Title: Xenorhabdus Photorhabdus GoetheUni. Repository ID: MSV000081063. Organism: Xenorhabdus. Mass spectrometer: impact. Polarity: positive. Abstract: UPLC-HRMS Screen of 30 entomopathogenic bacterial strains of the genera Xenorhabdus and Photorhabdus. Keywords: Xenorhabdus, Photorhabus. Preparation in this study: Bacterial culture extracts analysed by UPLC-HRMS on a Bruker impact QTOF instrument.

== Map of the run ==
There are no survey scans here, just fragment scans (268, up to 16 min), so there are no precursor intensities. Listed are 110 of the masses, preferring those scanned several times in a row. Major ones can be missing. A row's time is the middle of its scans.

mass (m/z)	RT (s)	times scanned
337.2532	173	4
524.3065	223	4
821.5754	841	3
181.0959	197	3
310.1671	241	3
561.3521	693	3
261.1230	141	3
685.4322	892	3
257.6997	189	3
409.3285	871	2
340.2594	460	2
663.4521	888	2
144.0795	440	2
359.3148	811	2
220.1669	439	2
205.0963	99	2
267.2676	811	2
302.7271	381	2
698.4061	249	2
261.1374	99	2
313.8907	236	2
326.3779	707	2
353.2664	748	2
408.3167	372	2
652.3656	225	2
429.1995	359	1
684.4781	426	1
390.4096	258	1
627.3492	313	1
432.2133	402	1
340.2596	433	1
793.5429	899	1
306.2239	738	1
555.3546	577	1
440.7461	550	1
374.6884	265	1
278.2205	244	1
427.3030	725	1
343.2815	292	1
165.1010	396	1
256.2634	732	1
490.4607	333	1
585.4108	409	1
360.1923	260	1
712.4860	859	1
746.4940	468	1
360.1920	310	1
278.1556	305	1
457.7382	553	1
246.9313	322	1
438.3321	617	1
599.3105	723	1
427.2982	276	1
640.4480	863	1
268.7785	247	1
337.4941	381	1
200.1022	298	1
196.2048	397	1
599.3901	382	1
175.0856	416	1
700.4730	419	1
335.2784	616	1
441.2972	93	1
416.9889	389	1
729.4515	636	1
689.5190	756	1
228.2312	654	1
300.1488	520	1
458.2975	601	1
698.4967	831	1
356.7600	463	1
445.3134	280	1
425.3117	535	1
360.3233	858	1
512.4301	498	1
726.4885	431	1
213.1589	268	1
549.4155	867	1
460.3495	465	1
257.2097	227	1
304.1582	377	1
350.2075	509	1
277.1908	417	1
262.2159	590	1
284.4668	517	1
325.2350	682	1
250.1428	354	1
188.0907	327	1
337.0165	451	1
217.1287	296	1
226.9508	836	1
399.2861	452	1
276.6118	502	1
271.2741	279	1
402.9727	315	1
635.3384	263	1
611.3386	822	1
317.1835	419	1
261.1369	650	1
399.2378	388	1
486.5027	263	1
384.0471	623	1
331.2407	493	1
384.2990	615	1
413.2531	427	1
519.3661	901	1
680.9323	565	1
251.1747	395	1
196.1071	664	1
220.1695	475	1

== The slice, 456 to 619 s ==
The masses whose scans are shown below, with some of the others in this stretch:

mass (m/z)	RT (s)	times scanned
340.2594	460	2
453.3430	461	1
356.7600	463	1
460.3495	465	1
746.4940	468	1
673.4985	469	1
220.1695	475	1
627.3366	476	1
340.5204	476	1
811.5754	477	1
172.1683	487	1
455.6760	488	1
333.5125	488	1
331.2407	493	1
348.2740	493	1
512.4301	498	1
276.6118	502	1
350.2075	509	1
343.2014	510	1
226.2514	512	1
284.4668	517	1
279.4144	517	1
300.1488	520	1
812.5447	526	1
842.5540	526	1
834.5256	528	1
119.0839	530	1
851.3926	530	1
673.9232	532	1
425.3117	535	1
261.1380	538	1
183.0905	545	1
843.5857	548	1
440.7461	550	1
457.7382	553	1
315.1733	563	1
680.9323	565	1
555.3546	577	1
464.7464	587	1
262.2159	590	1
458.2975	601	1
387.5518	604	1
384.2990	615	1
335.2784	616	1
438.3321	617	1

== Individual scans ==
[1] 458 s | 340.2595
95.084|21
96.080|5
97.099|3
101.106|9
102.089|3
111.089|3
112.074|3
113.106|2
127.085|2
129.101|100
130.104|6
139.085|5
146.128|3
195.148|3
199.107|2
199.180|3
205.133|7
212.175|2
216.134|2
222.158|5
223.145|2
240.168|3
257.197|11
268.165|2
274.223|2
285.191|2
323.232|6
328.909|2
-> Tentative formulas, best first: C18H34N3O3+ 0.87. Top candidate: [M+H]+ of C18H33N3O3. Under C18H34N3O3+: assigned product ions: 323.232 C18H31N2O3+, 222.158 C12H20N3O+, 139.085 C7H11N2O+, 129.101 C6H13N2O+, 101.106 C5H13N2+, 96.080 C6H10N+, 95.084 C7H11+.

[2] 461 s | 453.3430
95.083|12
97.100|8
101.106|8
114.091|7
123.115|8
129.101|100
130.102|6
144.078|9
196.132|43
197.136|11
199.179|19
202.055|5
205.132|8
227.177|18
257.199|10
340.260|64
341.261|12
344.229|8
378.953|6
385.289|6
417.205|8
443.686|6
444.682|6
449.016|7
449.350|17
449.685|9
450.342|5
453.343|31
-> By mass alone: 101.106 C5H13N2+, 97.100 C7H13+.

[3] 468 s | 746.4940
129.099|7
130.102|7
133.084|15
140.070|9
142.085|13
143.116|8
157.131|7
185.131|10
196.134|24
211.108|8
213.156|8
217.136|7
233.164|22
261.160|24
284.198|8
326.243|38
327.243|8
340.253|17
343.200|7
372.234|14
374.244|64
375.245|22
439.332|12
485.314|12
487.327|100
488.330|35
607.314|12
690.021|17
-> Tentative formulas, best first: C39H73NO10P+ 0.18.

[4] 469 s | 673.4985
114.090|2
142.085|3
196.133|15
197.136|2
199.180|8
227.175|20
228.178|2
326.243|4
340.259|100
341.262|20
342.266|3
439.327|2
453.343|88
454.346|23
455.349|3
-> C37H65N6O5+; most likely C37H64N6O5 as [M+H]+. No structure assigned. (p = 0.89).
Peak assignments: 196.133 = C11H18NO2+; 199.180 = C11H23N2O+

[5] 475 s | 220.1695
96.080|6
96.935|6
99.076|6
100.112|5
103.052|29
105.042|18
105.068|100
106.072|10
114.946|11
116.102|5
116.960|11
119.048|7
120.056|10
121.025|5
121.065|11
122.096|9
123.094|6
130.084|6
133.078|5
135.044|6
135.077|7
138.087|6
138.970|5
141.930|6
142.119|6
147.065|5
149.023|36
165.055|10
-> Tentative composition C14H22NO+. (p = 0.73).
Peak assignments: 96.080 = C6H10N+; 100.112 = C6H14N+; 103.052 = C8H7+; 105.068 = C8H9+; 119.048 = C8H7O+; 121.065 = C8H9O+ loss of C6H13N; 122.096 = C8H12N+ loss of C6H10O

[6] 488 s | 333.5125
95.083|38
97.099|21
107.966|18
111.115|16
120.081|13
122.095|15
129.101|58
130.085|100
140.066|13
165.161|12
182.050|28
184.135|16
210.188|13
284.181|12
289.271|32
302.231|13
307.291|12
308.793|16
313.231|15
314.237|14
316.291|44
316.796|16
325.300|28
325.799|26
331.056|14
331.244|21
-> By mass alone: 111.115 C8H15+, 97.099 C7H13+.

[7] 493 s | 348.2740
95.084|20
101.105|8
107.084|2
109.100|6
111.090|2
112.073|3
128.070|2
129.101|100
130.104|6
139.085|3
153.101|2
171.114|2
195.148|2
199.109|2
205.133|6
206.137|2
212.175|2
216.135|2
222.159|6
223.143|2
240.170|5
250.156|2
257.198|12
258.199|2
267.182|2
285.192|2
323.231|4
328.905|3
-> By mass alone: 101.105 C5H13N2+. Tentative formulas, best first: C19H34N5O+ 0.13.

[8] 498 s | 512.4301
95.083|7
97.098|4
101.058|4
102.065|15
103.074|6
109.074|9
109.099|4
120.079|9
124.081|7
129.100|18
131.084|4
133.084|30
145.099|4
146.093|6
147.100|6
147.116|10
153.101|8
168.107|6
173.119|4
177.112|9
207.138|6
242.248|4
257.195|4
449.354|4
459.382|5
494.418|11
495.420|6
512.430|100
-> Mass differences fit H2O to 494.418.

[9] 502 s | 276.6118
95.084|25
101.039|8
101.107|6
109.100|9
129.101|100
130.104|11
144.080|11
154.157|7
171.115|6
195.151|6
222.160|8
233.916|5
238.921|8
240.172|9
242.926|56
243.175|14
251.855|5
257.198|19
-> No annotation.

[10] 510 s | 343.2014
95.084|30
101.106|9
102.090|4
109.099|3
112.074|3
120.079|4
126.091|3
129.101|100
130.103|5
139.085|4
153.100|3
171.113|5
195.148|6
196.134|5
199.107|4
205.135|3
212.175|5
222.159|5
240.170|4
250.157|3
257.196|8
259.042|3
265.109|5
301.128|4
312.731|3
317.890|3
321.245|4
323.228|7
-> Tentative formulas, best first: C20H27N2O3+ 0.62; C17H31N2O3S+ 0.10. Top candidate: [M+H]+ of C20H26N2O3. Under C20H27N2O3+: assigned product ions: 199.107 C9H15N2O3+, 195.148 C11H19N2O+, 171.113 C13H15+, 129.101 C6H13N2O+, 101.106 C5H13N2+, 95.084 C7H11+.

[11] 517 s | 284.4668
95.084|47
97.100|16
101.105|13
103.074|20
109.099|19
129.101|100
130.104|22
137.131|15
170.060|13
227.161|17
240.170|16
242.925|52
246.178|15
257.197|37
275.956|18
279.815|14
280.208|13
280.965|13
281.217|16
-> Not annotated.

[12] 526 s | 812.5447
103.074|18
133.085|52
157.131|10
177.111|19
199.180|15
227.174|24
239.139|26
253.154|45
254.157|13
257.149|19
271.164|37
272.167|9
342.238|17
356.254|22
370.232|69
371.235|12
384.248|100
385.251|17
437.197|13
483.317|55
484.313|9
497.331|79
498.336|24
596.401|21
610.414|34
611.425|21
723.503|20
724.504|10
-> C40H74N7O10+; most likely C40H73N7O10 as [M+H]+. No structure assigned. (p = 0.76).
Peak assignments: 103.074 = C5H11O2+; 157.131 = C8H17N2O+; 199.180 = C11H23N2O+; 227.174 = C12H23N2O2+

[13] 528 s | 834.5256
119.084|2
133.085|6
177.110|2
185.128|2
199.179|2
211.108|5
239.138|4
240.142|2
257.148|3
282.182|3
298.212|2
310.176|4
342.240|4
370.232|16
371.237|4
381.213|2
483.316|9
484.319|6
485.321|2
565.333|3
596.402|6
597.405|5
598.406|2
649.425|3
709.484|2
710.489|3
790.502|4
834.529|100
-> Elutes with scan 12, and together they fit one molecule, C40H73N7O10, as [M+H]+ there and [M+Na]+ here. The ion is then C40H73N7NaO10+.
Peak assignments: 119.084 = C9H11+; 199.179 = C11H23N2O+; 834.529 = precursor

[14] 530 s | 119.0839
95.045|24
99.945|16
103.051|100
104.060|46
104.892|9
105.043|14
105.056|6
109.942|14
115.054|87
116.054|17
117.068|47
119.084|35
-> Tentative composition C9H11+. Some main peaks are unassigned, so the spectrum may be mixed.

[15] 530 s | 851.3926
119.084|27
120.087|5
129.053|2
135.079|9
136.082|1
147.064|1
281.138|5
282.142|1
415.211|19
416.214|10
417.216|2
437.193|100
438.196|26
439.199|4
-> Tentative composition C48H60NaO12+. (p = 0.79).
Peak assignments: 119.084 = C9H11+; 135.079 = C9H11O+; 281.138 = C15H21O5+

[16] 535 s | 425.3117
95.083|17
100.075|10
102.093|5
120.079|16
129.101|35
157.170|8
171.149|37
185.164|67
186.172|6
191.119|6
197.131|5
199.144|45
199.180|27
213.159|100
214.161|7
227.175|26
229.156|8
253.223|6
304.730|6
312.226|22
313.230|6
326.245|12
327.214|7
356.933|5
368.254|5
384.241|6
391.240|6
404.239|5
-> Possibly a dimer of the ion at 213.159. By mass alone: 171.149 C9H19N2O+, 157.170 C9H21N2+. Tentative formulas, best first: C27H41N2O2+ 0.11.

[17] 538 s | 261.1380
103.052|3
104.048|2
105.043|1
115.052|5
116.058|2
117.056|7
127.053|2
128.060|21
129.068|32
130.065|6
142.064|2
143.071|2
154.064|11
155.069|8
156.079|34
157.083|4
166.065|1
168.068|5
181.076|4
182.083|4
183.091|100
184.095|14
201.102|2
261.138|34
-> Tentatively 2,5-dibenzylpyrazine, c1ccc(Cc2cnc(Cc3ccccc3)cn2)cc1 or a related isomer (C18H16N2, [M+H]+). (p = 0.58).
Peak assignments: 115.052 = C9H7+; 129.068 = C10H9+; 154.064 = C11H8N+; 156.079 = C11H10N+; 183.091 = C12H11N2+ loss of C6H6; 261.138 = precursor
Possible structures for C18H16N2 [M+H]+ (probability): 2,5-dibenzylpyrazine, c1ccc(Cc2cnc(Cc3ccccc3)cn2)cc1 (0.24); 4,6-dibenzylpyrimidine, c1ccc(Cc2cc(Cc3ccccc3)ncn2)cc1 (0.04); other (0.72)

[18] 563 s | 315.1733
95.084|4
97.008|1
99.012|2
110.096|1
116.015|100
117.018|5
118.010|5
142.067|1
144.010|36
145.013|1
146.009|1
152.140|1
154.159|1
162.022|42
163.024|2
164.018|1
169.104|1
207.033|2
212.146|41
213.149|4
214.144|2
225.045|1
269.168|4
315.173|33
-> Tentative formulas, best first: C15H27N2O3S+ 0.56. Top candidate: [M+H]+ of C15H26N2O3S. Under C15H27N2O3S+: assigned product ions: 269.168 C14H25N2OS+, 212.146 C12H22NS+, 162.022 C5H8NO3S+, 144.010 C5H6NO2S+, 116.015 C4H6NOS+.

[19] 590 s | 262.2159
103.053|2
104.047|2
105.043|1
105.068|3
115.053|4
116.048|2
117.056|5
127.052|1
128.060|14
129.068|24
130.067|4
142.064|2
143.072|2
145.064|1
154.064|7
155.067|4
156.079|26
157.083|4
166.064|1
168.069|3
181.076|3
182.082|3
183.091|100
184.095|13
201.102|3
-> Tentative composition C17H28NO+. This scan alone may not settle the call. Some main peaks are unassigned, so the spectrum may be mixed.

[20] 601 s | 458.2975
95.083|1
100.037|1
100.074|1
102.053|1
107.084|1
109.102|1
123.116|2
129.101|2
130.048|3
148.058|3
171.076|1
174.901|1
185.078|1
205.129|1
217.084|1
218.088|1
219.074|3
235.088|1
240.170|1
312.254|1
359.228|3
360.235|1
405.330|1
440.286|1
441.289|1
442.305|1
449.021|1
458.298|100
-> Mass differences fit H2O to 440.286. By mass alone: 109.102 C8H13+, 102.053 C4H8NO2+. Tentative formulas, best first: C26H40N3O4+ 0.35.

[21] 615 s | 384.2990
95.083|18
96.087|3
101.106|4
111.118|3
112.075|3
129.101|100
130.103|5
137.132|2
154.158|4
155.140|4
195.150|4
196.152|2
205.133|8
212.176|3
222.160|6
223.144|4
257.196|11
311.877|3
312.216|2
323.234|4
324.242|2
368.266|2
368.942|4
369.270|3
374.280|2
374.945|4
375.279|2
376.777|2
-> Tentative formulas, best first: C24H38N3O+ 0.28.

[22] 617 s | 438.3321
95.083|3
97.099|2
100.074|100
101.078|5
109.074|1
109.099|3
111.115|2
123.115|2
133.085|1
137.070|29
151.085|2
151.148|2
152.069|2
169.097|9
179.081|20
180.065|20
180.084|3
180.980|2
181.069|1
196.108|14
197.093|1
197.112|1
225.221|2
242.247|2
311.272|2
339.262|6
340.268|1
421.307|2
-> Tentative formulas, best first: C24H44N3O4+ 0.63. Top candidate: [M+H]+ of C24H43N3O4. Under C24H44N3O4+: fragment formulas: 339.262 C19H35N2O3+, 180.065 C9H10NO3+, 179.081 C9H11N2O2+, 169.097 C8H13N2O2+, 137.070 C7H9N2O+, 100.074 C5H10NO+.

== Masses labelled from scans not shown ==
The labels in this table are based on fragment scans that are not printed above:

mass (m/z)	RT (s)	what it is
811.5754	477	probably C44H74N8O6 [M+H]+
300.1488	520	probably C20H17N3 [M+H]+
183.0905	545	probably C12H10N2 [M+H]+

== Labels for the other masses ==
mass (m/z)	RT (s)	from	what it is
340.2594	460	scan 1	unknown
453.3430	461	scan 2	unknown
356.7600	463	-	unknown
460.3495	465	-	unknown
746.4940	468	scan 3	unknown
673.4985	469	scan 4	probably C37H64N6O5 [M+H]+
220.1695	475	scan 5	tentatively C14H22NO+
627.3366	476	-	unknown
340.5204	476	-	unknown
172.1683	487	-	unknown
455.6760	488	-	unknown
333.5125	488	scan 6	unknown
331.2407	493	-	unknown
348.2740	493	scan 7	unknown
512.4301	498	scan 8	unknown
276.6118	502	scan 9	unknown
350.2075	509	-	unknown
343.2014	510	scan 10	unknown
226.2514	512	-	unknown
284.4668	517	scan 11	unknown
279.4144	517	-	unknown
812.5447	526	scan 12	probably C40H73N7O10 [M+H]+
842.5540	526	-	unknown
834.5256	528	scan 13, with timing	probably [M+Na]+ of the molecule that gives 812.5447 (C40H73N7O10)
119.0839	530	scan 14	tentatively C9H11+ (the spectrum may be mixed)
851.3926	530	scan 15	tentatively C48H60NaO12+
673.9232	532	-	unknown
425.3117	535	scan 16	unknown
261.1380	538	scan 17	tentatively 2,5-dibenzylpyrazine or an isomer, C18H16N2 [M+H]+
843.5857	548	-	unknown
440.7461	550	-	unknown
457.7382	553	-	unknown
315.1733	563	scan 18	unknown
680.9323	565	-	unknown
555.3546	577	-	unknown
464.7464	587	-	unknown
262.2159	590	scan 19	tentatively C17H28NO+ (the spectrum may be mixed)
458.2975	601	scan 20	unknown
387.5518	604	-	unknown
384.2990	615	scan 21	unknown
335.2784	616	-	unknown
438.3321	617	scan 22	unknown

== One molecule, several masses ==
- At 526 s, 2 masses probably come from one molecule, C40H73N7O10: 812.5447 [M+H]+ and 834.5256 [M+Na]+.